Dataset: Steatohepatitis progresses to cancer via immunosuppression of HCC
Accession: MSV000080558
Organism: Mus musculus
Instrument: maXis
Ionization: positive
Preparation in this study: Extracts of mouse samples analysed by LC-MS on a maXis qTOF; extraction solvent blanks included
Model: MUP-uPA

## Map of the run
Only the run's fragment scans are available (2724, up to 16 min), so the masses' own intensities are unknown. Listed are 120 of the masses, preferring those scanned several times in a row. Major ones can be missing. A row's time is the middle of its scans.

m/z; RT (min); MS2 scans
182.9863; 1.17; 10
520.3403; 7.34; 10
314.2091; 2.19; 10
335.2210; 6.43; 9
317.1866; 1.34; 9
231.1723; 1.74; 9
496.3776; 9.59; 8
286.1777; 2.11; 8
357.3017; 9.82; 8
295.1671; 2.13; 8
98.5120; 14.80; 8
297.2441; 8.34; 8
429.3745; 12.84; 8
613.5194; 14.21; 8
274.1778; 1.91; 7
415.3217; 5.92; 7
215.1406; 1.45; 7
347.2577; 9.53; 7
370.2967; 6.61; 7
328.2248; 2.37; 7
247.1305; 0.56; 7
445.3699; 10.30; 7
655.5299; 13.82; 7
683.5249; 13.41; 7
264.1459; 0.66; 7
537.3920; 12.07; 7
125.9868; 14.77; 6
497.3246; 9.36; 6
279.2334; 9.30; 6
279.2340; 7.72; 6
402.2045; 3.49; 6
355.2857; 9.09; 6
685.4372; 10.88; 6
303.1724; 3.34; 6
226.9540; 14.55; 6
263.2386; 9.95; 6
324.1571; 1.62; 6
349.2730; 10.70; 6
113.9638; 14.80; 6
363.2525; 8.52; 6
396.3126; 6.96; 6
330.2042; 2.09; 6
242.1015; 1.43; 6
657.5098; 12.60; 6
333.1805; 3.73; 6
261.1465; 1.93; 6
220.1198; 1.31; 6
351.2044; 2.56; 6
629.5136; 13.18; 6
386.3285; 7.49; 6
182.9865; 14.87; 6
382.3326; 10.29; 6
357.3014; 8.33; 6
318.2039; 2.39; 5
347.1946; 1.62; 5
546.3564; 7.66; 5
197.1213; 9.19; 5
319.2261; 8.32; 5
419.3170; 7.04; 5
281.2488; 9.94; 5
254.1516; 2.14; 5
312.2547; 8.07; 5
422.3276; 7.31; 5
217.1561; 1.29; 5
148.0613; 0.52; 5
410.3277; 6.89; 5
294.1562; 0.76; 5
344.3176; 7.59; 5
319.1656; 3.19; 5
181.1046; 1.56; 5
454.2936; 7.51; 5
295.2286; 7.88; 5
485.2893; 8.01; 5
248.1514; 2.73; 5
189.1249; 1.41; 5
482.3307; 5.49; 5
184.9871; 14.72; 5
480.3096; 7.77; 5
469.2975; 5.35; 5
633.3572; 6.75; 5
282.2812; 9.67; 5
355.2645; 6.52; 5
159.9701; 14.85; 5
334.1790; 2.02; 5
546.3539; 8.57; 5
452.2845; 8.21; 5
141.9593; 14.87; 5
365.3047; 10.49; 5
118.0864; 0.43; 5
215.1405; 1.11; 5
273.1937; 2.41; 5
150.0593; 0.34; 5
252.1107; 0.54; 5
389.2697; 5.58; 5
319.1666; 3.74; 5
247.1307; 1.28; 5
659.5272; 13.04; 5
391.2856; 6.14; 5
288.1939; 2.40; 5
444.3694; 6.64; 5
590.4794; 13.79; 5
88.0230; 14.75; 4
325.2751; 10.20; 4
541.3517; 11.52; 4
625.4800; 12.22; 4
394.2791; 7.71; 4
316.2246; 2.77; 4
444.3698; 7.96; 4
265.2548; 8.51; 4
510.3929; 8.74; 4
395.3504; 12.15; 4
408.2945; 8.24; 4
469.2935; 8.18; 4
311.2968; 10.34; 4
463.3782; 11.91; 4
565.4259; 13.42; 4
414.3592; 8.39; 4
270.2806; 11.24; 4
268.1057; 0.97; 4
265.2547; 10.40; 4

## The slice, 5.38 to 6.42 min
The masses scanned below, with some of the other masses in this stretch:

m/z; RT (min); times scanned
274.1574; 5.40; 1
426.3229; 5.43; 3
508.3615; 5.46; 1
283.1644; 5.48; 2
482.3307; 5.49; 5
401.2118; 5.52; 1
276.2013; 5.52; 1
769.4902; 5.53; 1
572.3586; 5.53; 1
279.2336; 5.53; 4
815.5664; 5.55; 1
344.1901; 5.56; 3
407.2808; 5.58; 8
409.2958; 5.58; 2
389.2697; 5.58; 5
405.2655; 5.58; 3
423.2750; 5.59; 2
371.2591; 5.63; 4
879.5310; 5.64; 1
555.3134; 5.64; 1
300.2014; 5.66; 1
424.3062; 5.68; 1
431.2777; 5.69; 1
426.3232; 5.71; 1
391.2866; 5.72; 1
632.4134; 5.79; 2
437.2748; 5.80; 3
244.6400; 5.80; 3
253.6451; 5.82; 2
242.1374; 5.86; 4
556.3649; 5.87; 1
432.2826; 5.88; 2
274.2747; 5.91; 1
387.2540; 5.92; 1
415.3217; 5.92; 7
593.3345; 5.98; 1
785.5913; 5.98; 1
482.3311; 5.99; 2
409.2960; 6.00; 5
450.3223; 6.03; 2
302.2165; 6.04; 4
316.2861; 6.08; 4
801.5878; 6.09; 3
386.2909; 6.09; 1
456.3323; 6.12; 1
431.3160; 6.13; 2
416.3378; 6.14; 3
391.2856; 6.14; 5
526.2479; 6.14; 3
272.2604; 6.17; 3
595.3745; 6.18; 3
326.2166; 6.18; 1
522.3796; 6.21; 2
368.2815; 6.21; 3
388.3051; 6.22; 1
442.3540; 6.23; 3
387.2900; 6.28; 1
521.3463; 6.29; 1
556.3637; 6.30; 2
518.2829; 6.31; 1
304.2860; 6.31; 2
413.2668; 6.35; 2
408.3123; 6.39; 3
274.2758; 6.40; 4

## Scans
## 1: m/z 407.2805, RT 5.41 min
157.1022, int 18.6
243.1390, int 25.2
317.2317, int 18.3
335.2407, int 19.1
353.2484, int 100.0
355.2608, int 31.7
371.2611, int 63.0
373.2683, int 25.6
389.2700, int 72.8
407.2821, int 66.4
Composition C24H39O5+; not identified further. May be an in-source fragment.
Assigned peaks:
- 157.1022: C12H13+
- 317.2317: C17H33O5+ (C7H6 lost)
- 335.2407: C24H31O+
- 353.2484: C24H33O2+ (3 H2O lost)
- 371.2611: C24H35O3+ (2 H2O lost)
- 389.2700: C24H37O4+ (H2O lost)
- 407.2821: C24H39O5+ precursor

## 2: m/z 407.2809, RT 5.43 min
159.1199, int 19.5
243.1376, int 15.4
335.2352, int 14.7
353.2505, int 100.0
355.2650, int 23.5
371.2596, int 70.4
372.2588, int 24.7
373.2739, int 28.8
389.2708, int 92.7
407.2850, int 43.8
Composition C24H39O5+; not identified further. May be an in-source fragment.
Assigned peaks:
- 335.2352: C24H31O+
- 353.2505: C24H33O2+ (3 H2O lost)
- 371.2596: C24H35O3+ (2 H2O lost)
- 389.2708: C24H37O4+ (H2O lost)
- 407.2850: C24H39O5+ precursor

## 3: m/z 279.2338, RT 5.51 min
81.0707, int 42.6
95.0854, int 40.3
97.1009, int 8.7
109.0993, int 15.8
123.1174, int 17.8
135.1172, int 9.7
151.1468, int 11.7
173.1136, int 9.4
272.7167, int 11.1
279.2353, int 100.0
A weak lead: FA 18:3, C18H30O2, [M+H]+.

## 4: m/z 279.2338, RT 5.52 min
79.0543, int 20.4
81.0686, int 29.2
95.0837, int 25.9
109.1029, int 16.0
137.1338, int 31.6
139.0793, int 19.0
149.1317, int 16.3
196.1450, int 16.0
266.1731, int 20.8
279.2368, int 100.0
Small ions: 137.1338 C10H17+, 109.1029 C8H13+. No confident formula. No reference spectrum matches.

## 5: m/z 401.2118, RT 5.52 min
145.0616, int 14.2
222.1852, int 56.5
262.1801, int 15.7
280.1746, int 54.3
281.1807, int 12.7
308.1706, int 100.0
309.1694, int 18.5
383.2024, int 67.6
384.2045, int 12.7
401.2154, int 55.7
C19H33N2O5S+; most likely C19H32N2O5S as [M+H]+. No structure assigned.
Assigned peaks:
- 145.0616: C5H9N2O3+
- 222.1852: C14H24NO+ (C5H9NO4S lost)
- 262.1801: C16H24NO2+ (C3H9NO3S lost)
- 280.1746: C16H26NOS+ (C3H7NO4 lost)
- 308.1706: C17H26NO2S+ (C2H7NO3 lost)
- 309.1694: C17H25O5+ (C2H8N2S lost)
- 383.2024: C19H31N2O4S+ (H2O lost)
- 401.2154: C19H33N2O5S+ precursor

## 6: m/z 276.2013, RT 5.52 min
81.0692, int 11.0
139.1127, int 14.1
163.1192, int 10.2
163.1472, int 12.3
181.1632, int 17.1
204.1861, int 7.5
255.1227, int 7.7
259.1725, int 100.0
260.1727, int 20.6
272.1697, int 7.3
Neutral losses: NH3 to 259.1725. Candidate ion formulas, none certain: C14H30NO2S+ 0.17. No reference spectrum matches.

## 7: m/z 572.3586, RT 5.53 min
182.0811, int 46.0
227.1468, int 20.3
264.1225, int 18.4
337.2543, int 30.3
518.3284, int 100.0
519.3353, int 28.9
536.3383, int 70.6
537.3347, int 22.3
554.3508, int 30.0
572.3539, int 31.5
[M+H]+ of C33H49NO7; probably Tyr-CA, CC(CCC(=O)NC(Cc1ccc(O)cc1)C(=O)O)C1CCC2C3C(O)CC4CC(O)CCC4(C)C3CC(O)C12C or a near isomer. Class: Steroids and steroid derivatives.
Assigned peaks:
- 182.0811: C9H12NO3+
- 264.1225: C14H18NO4+
- 337.2543: C24H33O+
- 518.3284: C33H44NO4+ (3 H2O lost)
- 519.3353: C30H47O7+ (C3H3N lost)
- 536.3383: C33H46NO5+ (2 H2O lost)
- 554.3508: C33H48NO6+ (H2O lost)
- 572.3539: C33H50NO7+ precursor
Possible structures for C33H49NO7 [M+H]+ (probability):
- Tyr-CA, CC(CCC(=O)NC(Cc1ccc(O)cc1)C(=O)O)C1CCC2C3C(O)CC4CC(O)CCC4(C)C3CC(O)C12C: 0.19
- other: 0.81

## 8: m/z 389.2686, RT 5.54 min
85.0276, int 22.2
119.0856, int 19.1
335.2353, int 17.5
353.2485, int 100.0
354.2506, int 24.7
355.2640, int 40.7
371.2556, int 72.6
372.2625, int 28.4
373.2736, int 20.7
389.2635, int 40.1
Composition C24H37O4+; not identified further.
Assigned peaks:
- 85.0276: C4H5O2+
- 119.0856: C9H11+
- 335.2353: C24H31O+ (3 H2O lost)
- 353.2485: C24H33O2+ (2 H2O lost)
- 371.2556: C24H35O3+ (H2O lost)

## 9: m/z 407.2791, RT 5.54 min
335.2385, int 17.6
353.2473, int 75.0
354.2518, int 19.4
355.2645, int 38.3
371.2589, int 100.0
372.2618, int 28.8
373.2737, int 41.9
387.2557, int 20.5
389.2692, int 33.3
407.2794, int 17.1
C24H39O5+; most likely C24H38O5 as [M+H]+. No structure assigned.
Assigned peaks:
- 335.2385: C24H31O+
- 353.2473: C24H33O2+ (3 H2O lost)
- 371.2589: C24H35O3+ (2 H2O lost)
- 389.2692: C24H37O4+ (H2O lost)
- 407.2794: C24H39O5+ precursor

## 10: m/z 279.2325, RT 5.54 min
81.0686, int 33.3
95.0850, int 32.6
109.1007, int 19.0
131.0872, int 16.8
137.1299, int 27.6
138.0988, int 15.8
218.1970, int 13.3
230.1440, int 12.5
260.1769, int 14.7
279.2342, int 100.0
Tentative composition C18H31O2+.

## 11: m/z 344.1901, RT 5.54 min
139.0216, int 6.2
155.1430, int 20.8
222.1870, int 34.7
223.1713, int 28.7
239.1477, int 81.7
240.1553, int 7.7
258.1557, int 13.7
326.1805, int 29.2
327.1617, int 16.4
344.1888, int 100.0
C17H30NO4S+; most likely C17H29NO4S as [M+H]+. No structure assigned.
Assigned peaks:
- 139.0216: C7H7OS+
- 155.1430: C10H19O+ (C7H11NO3S lost)
- 222.1870: C14H24NO+ (C3H6O3S lost)
- 223.1713: C14H23O2+ (C3H7NO2S lost)
- 239.1477: C14H23OS+ (C3H7NO3 lost)
- 258.1557: C13H24NO2S+ (C4H6O2 lost)
- 326.1805: C17H28NO3S+ (H2O lost)
- 327.1617: C17H27O4S+ (NH3 lost)
- 344.1888: C17H30NO4S+ precursor

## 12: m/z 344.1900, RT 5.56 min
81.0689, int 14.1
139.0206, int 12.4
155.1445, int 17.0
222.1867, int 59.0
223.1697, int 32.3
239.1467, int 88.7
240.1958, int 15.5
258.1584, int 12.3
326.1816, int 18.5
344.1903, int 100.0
C17H30NO4S+; most likely C17H29NO4S as [M+H]+. No structure assigned.
Assigned peaks:
- 81.0689: C6H9+
- 139.0206: C7H7OS+
- 155.1445: C10H19O+ (C7H11NO3S lost)
- 222.1867: C14H24NO+ (C3H6O3S lost)
- 223.1697: C14H23O2+ (C3H7NO2S lost)
- 239.1467: C14H23OS+ (C3H7NO3 lost)
- 240.1958: C14H26NO2+ (C3H4O2S lost)
- 326.1816: C17H28NO3S+ (H2O lost)
- 344.1903: C17H30NO4S+ precursor

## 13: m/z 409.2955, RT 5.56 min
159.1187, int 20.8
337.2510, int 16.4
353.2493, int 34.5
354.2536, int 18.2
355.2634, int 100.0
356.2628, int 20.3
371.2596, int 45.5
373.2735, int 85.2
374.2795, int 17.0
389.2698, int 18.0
Composition C24H41O5+; not identified further.
Assigned peaks:
- 159.1187: C12H15+
- 337.2510: C24H33O+
- 355.2634: C24H35O2+ (3 H2O lost)
- 373.2735: C24H37O3+ (2 H2O lost)

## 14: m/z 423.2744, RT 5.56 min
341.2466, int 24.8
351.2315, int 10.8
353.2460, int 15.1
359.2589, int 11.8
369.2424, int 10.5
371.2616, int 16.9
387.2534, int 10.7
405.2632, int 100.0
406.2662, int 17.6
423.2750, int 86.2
C24H39O6+; most likely C24H38O6 as [M+H]+. No structure assigned.
Assigned peaks:
- 341.2466: C23H33O2+
- 351.2315: C24H31O2+
- 359.2589: C23H35O3+ (CH2O2 + H2O lost)
- 369.2424: C24H33O3+ (3 H2O lost)
- 387.2534: C24H35O4+ (2 H2O lost)
- 405.2632: C24H37O5+ (H2O lost)
- 423.2750: C24H39O6+ precursor

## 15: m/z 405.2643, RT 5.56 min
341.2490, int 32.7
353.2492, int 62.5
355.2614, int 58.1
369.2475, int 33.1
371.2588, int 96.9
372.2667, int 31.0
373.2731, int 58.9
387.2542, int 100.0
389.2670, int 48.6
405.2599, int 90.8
Appears at about the same time as scan 14, and the two masses fit one molecule, C24H38O6, as [M+H]+ there and [M+H-H2O]+ here. That would make the ion C24H37O5+.

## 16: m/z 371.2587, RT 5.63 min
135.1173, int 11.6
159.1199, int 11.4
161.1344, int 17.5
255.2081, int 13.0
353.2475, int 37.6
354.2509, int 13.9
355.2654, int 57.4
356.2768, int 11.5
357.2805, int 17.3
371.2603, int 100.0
Tentative composition C24H35O3+.

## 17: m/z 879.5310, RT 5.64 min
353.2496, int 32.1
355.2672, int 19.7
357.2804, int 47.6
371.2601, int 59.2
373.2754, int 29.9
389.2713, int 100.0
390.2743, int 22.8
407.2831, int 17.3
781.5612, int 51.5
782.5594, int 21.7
Tentative composition C48H79O12S+.
Assigned peaks:
- 781.5612: C48H77O8+ (H2O4S lost)

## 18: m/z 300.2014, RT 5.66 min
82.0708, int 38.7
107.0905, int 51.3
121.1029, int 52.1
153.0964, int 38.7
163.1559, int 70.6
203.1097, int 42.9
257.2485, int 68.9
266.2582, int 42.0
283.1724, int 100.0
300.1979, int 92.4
Tentative composition C16H30NO2S+. A better scan would help confirm this.

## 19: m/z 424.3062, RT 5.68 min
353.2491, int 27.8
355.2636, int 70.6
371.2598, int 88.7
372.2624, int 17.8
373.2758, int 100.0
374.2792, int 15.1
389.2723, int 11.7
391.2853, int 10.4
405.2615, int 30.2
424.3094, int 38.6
Composition C24H42NO5+; not identified further.

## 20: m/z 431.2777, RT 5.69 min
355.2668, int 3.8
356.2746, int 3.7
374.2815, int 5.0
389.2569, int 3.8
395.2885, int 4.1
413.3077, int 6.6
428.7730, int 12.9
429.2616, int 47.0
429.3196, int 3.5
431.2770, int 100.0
Tentative composition C24H40NaO5+. A better scan would help confirm this.

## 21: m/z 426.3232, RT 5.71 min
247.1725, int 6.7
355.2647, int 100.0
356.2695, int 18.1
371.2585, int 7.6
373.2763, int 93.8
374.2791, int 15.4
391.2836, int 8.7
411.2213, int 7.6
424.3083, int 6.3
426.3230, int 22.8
Level 3: C24H40O5 | [M+NH4]+ | cholic acid or isomer | CC(CCC(=O)O)C1CCC2C3C(O)CC4CC(O)CCC4(C)C3CC(O)C12C.
Assigned peaks:
- 355.2647: C24H35O2+
- 373.2763: C24H37O3+ (2 H2O + NH3 lost)
- 391.2836: C24H39O4+ (H2O + NH3 lost)
- 426.3230: C24H44NO5+ precursor

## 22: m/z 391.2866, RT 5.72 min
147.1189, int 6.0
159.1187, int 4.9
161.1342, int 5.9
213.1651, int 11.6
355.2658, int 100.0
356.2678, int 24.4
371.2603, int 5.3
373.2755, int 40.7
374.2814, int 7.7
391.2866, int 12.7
Appears at about the same time as scan 21, and together they fit one molecule, C24H40O5, as [M+NH4]+ there and [M+H-H2O]+ here. The ion is then C24H39O4+.
Assigned peaks:
- 147.1189: C11H15+
- 159.1187: C12H15+
- 161.1342: C12H17+
- 213.1651: C16H21+ (C8H18O4 lost)
- 355.2658: C24H35O2+ (2 H2O lost)
- 373.2755: C24H37O3+ (H2O lost)
- 391.2866: C24H39O4+ precursor

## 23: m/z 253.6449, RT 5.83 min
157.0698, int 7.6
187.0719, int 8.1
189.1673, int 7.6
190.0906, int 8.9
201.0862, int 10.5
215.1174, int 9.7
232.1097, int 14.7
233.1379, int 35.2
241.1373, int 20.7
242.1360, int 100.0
No confident formula. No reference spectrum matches.

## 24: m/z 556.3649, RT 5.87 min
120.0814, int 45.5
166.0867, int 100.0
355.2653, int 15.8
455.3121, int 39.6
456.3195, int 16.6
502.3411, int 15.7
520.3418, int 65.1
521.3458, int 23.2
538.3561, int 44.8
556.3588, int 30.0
C33H50NO6+; most likely C33H49NO6 as [M+H]+. No structure assigned. Class: Steroids and steroid derivatives.
Assigned peaks:
- 120.0814: C8H10N+
- 166.0867: C9H12NO2+
- 355.2653: C24H35O2+
- 455.3121: C29H43O4+ (C4H7NO2 lost)
- 520.3418: C33H46NO4+ (2 H2O lost)
- 538.3561: C33H48NO5+ (H2O lost)
- 556.3588: C33H50NO6+ precursor
Possible structures for C33H49NO6 [M+H]+ (probability):
- CC(CCC(=O)O)C1CCC2C3C(O)CC4CC(NC(Cc5ccccc5)C(=O)O)CCC4(C)C3CC(O)C12C: 0.25
- Phe-gMCA, CC(CCC(=O)NC(Cc1ccccc1)C(=O)O)C1CCC2C3C(O)C(O)C4CC(O)CCC4(C)C3CCC12C (in silico): 0.03
- other: 0.72

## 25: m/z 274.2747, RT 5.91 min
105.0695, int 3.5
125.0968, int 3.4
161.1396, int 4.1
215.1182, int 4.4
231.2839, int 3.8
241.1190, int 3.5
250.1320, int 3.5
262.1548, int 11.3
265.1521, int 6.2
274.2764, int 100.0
Tentative composition C16H36NO2+. A better scan would help confirm this.

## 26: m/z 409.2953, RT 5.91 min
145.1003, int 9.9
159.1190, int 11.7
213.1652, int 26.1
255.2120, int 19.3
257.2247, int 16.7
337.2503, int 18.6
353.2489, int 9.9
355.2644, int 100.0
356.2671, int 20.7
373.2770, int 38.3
[M+H]+ of C24H40O5; probably Muricholic acid, CC(CCC(=O)O)C1CCC2C3C(O)C(O)C4CC(O)CCC4(C)C3CCC12C or a near isomer.
Assigned peaks:
- 145.1003: C11H13+
- 159.1190: C12H15+
- 213.1652: C16H21+
- 257.2247: C19H29+ (C5H12O5 lost)
- 337.2503: C24H33O+
- 355.2644: C24H35O2+ (3 H2O lost)
- 373.2770: C24H37O3+ (2 H2O lost)
Possible structures for C24H40O5 [M+H]+ (probability):
- Muricholic acid, CC(CCC(=O)O)C1CCC2C3C(O)C(O)C4CC(O)CCC4(C)C3CCC12C: 0.17
- 3alpha,11beta,12beta-Trihydroxy-5beta-cholan-24-oic Acid, CC(CCC(=O)O)C1CCC2C3CCC4CC(O)CCC4(C)C3C(O)C(O)C12C: 0.04
- 3beta,5alpha,6beta-Trihydroxycholan-24-oic Acid, CC(CCC(=O)O)C1CCC2C3CC(O)C4(O)CC(O)CCC4(C)C3CCC12C: 0.03
- other: 0.76

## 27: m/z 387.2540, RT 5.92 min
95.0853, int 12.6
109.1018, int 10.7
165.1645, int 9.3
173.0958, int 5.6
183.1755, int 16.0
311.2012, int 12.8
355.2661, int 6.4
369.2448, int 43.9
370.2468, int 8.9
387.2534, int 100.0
Tentative composition C24H35O4+.
Assigned peaks:
- 95.0853: C7H11+
- 109.1018: C8H13+
- 165.1645: C12H21+
- 173.0958: C12H13O+
- 183.1755: C12H23O+
- 311.2012: C21H27O2+ (C3H8O2 lost)
- 369.2448: C24H33O3+ (H2O lost)
- 387.2534: C24H35O4+ precursor

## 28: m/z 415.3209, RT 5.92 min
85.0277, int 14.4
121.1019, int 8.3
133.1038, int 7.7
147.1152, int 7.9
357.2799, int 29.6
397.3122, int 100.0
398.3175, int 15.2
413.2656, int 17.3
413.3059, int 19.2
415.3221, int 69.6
Composition C27H43O3+; not identified further.
Assigned peaks:
- 85.0277: C4H5O2+
- 121.1019: C9H13+
- 357.2799: C24H37O2+ (C3H6O lost)
- 397.3122: C27H41O2+ (H2O lost)
- 415.3221: C27H43O3+ precursor

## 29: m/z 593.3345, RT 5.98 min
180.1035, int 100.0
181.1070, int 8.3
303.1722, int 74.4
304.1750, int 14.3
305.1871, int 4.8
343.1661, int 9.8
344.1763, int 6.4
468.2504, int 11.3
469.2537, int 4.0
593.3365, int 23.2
C33H45N4O6+; most likely C33H44N4O6 as [M+H]+. No structure assigned.
Assigned peaks:
- 180.1035: C10H14NO2+
- 305.1871: C17H25N2O3+
- 344.1763: C22H22N3O+
- 593.3365: C33H45N4O6+ precursor
Possible structures for C33H44N4O6 [M+H]+ (probability):
- Urobilinogen, CCC1=C(C)C(Cc2[nH]c(Cc3[nH]c(CC4NC(=O)C(C)=C4CC)c(C)c3CCC(=O)O)c(CCC(=O)O)c2C)NC1=O: 0.47
- CCC1=C(C)C(Cc2[nH]c(Cc3[nH]c(CC4NC(=O)C(CC)=C4C)c(C)c3CCC(=O)O)c(CCC(=O)O)c2C)NC1=O: 0.14
- other: 0.39

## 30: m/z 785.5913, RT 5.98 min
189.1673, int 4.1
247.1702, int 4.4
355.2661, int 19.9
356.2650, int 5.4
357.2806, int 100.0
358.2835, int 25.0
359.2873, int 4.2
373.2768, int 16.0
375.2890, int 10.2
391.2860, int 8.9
Composition C48H81O8+; not identified further. Class: Steroids and steroid derivatives.
Assigned peaks:
- 247.1702: C16H23O2+
- 355.2661: C24H35O2+
- 357.2806: C24H37O2+
- 373.2768: C24H37O3+
- 375.2890: C24H39O3+
- 391.2860: C24H39O4+

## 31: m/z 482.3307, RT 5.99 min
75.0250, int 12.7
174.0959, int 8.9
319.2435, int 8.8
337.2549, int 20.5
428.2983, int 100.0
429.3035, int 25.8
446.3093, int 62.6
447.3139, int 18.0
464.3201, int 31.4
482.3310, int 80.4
Tentatively CSCCNC(=O)CCC(C)C1CCC2C3C(O)CC4CC(O)CCC4(C)C3CC(O)C12C or a related isomer (C27H47NO4S, [M+H]+). Class: Steroids and steroid derivatives.
Assigned peaks:
- 174.0959: C8H16NOS+
- 428.2983: C27H42NOS+ (3 H2O lost)
- 446.3093: C27H44NO2S+ (2 H2O lost)
- 464.3201: C27H46NO3S+ (H2O lost)
- 482.3310: C27H48NO4S+ precursor
Possible structures for C27H47NO4S [M+H]+ (probability):
- CSCCNC(=O)CCC(C)C1CCC2C3C(O)CC4CC(O)CCC4(C)C3CC(O)C12C: 0.41
- CSCCNC(=O)CCC(C)C1CCC2C3C(O)C(O)C4CC(O)CCC4(C)C3CCC12C: 0.12
- other: 0.47

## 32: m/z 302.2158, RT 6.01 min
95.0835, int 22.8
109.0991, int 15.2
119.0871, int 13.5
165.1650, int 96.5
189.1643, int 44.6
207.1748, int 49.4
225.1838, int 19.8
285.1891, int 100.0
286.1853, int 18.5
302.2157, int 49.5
Composition C16H32NO2S+; not identified further.
Assigned peaks:
- 119.0871: C9H11+
- 165.1650: C12H21+ (C4H11NO2S lost)
- 189.1643: C14H21+
- 207.1748: C14H23O+
- 225.1838: C14H25O2+ (C2H7NS lost)
- 285.1891: C16H29O2S+ (NH3 lost)
- 286.1853: C15H28NO2S+ (CH4 lost)
- 302.2157: C16H32NO2S+ precursor

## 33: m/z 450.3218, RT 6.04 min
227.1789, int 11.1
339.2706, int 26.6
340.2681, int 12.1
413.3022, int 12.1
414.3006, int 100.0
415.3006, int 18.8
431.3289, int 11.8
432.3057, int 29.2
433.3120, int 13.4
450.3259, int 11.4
C26H44NO5+; most likely C26H43NO5 as [M+H]+. No structure assigned.
Assigned peaks:
- 227.1789: C17H23+
- 339.2706: C24H35O+
- 340.2681: C23H34NO+
- 414.3006: C26H40NO3+ (2 H2O lost)
- 450.3259: C26H44NO5+ precursor

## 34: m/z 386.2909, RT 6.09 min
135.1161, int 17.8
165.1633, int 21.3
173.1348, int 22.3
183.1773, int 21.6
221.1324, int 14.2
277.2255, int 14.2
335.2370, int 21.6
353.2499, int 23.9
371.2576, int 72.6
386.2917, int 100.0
Tentative composition C21H40NO5+. A better scan would help confirm this.

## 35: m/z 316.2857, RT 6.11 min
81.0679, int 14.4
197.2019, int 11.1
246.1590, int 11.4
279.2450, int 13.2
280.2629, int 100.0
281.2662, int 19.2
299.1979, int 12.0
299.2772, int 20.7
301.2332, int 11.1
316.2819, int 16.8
Tentative composition C18H38NO3+. Much of the strong signal is not assigned to this ion.

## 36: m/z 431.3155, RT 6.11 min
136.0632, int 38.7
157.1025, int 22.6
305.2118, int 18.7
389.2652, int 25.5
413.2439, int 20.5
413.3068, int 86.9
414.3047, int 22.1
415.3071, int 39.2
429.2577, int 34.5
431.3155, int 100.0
Composition C27H43O4+; not identified further. A better scan would help confirm this.

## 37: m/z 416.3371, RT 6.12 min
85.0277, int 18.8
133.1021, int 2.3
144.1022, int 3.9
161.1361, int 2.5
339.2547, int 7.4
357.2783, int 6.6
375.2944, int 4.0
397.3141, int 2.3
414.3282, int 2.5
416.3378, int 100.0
Level 3: CAR 16:0;O | C23H45NO5 | [M+H]+.
Assigned peaks:
- 85.0277: C4H5O2+
- 133.1021: C10H13+
- 144.1022: C7H14NO2+
- 339.2547: C20H35O4+
- 416.3378: C23H46NO5+ precursor

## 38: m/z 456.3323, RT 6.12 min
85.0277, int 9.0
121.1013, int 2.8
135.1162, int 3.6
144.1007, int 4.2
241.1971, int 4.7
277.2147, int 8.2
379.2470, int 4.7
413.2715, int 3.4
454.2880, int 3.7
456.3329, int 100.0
CAR 18:2;O2, C25H45NO6, [M+H]+; acylcarnitine by its class-specific fragments.
Assigned peaks:
- 85.0277: C4H5O2+
- 121.1013: C9H13+
- 135.1162: C10H15+
- 144.1007: C7H14NO2+
- 241.1971: C18H25+
- 277.2147: C18H29O2+ (C7H17NO4 lost)
- 379.2470: C22H35O5+
- 456.3329: C25H46NO6+ precursor

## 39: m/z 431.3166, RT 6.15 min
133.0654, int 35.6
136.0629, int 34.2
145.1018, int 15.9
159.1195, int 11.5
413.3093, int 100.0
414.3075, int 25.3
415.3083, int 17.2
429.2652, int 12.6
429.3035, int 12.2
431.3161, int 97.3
Composition C27H43O4+; not identified further.
Assigned peaks:
- 133.0654: C9H9O+
- 145.1018: C11H13+
- 413.3093: C27H41O3+ (H2O lost)
- 431.3161: C27H43O4+ precursor

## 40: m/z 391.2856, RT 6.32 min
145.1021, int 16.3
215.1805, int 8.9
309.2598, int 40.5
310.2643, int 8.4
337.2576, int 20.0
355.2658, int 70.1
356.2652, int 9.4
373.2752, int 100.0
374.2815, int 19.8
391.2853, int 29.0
Formula C24H38O4, ion [M+H]+. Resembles 12-Ketolithocholic acid (CC(CCC(=O)O)C1CCC2C3CCC4CC(O)CCC4(C)C3CC(=O)C12C) but not peak for peak; possibly an isomer.
Assigned peaks:
- 145.1021: C11H13+
- 215.1805: C16H23+ (C8H16O4 lost)
- 309.2598: C23H33+
- 337.2576: C24H33O+ (3 H2O lost)
- 355.2658: C24H35O2+ (2 H2O lost)
- 373.2752: C24H37O3+ (H2O lost)
- 391.2853: C24H39O4+ precursor

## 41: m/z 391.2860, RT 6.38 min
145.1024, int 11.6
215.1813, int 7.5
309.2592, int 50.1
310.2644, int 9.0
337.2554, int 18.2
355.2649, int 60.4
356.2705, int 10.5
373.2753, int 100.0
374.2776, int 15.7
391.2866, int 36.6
[M+H]+ of 12-Ketolithocholic acid (C24H38O4); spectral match. CC(CCC(=O)O)C1CCC2C3CCC4CC(O)CCC4(C)C3CC(=O)C12C.
Assigned peaks:
- 145.1024: C11H13+
- 215.1813: C16H23+ (C8H16O4 lost)
- 309.2592: C23H33+
- 337.2554: C24H33O+ (3 H2O lost)
- 355.2649: C24H35O2+ (2 H2O lost)
- 373.2753: C24H37O3+ (H2O lost)
- 391.2866: C24H39O4+ precursor

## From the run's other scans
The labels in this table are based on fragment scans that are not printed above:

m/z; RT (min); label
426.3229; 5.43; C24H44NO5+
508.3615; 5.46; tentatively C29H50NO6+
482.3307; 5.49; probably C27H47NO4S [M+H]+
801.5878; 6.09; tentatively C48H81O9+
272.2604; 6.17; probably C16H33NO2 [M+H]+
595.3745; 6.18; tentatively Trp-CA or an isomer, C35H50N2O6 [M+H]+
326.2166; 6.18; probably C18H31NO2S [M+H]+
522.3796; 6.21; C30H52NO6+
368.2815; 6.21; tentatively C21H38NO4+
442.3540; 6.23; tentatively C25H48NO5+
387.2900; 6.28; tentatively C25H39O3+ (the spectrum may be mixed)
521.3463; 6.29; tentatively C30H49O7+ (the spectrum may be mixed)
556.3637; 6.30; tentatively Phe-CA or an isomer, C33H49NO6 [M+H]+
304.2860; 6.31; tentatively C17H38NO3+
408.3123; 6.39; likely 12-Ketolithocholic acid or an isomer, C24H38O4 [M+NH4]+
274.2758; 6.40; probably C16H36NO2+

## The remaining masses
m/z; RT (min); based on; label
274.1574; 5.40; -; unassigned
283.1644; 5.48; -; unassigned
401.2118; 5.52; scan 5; probably C19H32N2O5S [M+H]+
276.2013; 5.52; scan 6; unassigned
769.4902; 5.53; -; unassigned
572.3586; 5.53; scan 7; likely Tyr-CA or an isomer, C33H49NO7 [M+H]+
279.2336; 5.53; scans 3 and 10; tentatively FA 18:3, C18H30O2 [M+H]+
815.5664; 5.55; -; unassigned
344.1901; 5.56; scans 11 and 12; probably C17H29NO4S [M+H]+
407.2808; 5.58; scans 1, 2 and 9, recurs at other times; probably C24H38O5 [M+H]+ (perhaps background, or a peak's tail)
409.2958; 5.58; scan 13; C24H41O5+
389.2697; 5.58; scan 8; C24H37O4+
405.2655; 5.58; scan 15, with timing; probably [M+H-H2O]+ of the molecule that gives 423.2750 (C24H38O6)
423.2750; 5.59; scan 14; probably C24H38O6 [M+H]+
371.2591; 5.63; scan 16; tentatively C24H35O3+
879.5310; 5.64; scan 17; tentatively C48H79O12S+
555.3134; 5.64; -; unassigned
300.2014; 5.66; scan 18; tentatively C16H30NO2S+
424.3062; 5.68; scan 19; probably C24H42NO5+
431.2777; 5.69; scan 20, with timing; probably [M+Na]+ of the molecule that gives 426.3232 (tentatively cholic acid or an isomer)
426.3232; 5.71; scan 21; tentatively cholic acid or an isomer, C24H40O5 [M+NH4]+
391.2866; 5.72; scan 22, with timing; probably [M+H-H2O]+ of the molecule that gives 426.3232 (tentatively cholic acid or an isomer)
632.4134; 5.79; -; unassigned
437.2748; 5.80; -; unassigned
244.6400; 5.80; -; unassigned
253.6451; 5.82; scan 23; unassigned
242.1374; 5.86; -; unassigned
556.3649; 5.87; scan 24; probably C33H49NO6 [M+H]+
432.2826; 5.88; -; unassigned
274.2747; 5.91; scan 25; tentatively C16H36NO2+
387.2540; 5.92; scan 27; tentatively C24H35O4+
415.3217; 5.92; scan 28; C27H43O3+
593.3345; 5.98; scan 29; probably C33H44N4O6 [M+H]+
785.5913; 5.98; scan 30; C48H81O8+
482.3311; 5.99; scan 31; tentatively CSCCNC(=O)CCC(C)C1CCC2C3C(O)CC4CC(O)CCC4(C)C3CC(O)C12C or an isomer, C27H47NO4S [M+H]+
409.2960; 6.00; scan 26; likely Muricholic acid or an isomer, C24H40O5 [M+H]+
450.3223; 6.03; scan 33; probably C26H43NO5 [M+H]+
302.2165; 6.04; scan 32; C16H32NO2S+
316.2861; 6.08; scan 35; tentatively C18H38NO3+ (the spectrum may be mixed)
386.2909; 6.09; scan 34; tentatively C21H40NO5+
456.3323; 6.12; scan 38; CAR 18:2;O2, C25H45NO6 [M+H]+
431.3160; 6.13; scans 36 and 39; probably C27H43O4+
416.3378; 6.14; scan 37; CAR 16:0;O, C23H45NO5 [M+H]+
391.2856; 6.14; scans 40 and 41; putatively 12-Ketolithocholic acid, C24H38O4 [M+H]+
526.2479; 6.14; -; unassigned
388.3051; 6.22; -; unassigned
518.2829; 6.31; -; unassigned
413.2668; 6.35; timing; probably [M+Na]+ of the molecule that gives 408.3123 (likely 12-Ketolithocholic acid or an isomer)

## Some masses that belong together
- At 5.59 min, 2 masses probably come from one molecule, C24H38O6: 423.2750 [M+H]+ and 405.2655 [M+H-H2O]+.
- At 5.71 min, 3 masses probably come from one molecule, tentatively cholic acid or an isomer (C24H40O5): 426.3232 [M+NH4]+, 431.2777 [M+Na]+ and 391.2866 [M+H-H2O]+.
- At 6.39 min, 2 masses probably come from one molecule, likely 12-Ketolithocholic acid or an isomer (C24H38O4): 408.3123 [M+NH4]+ and 413.2668 [M+Na]+.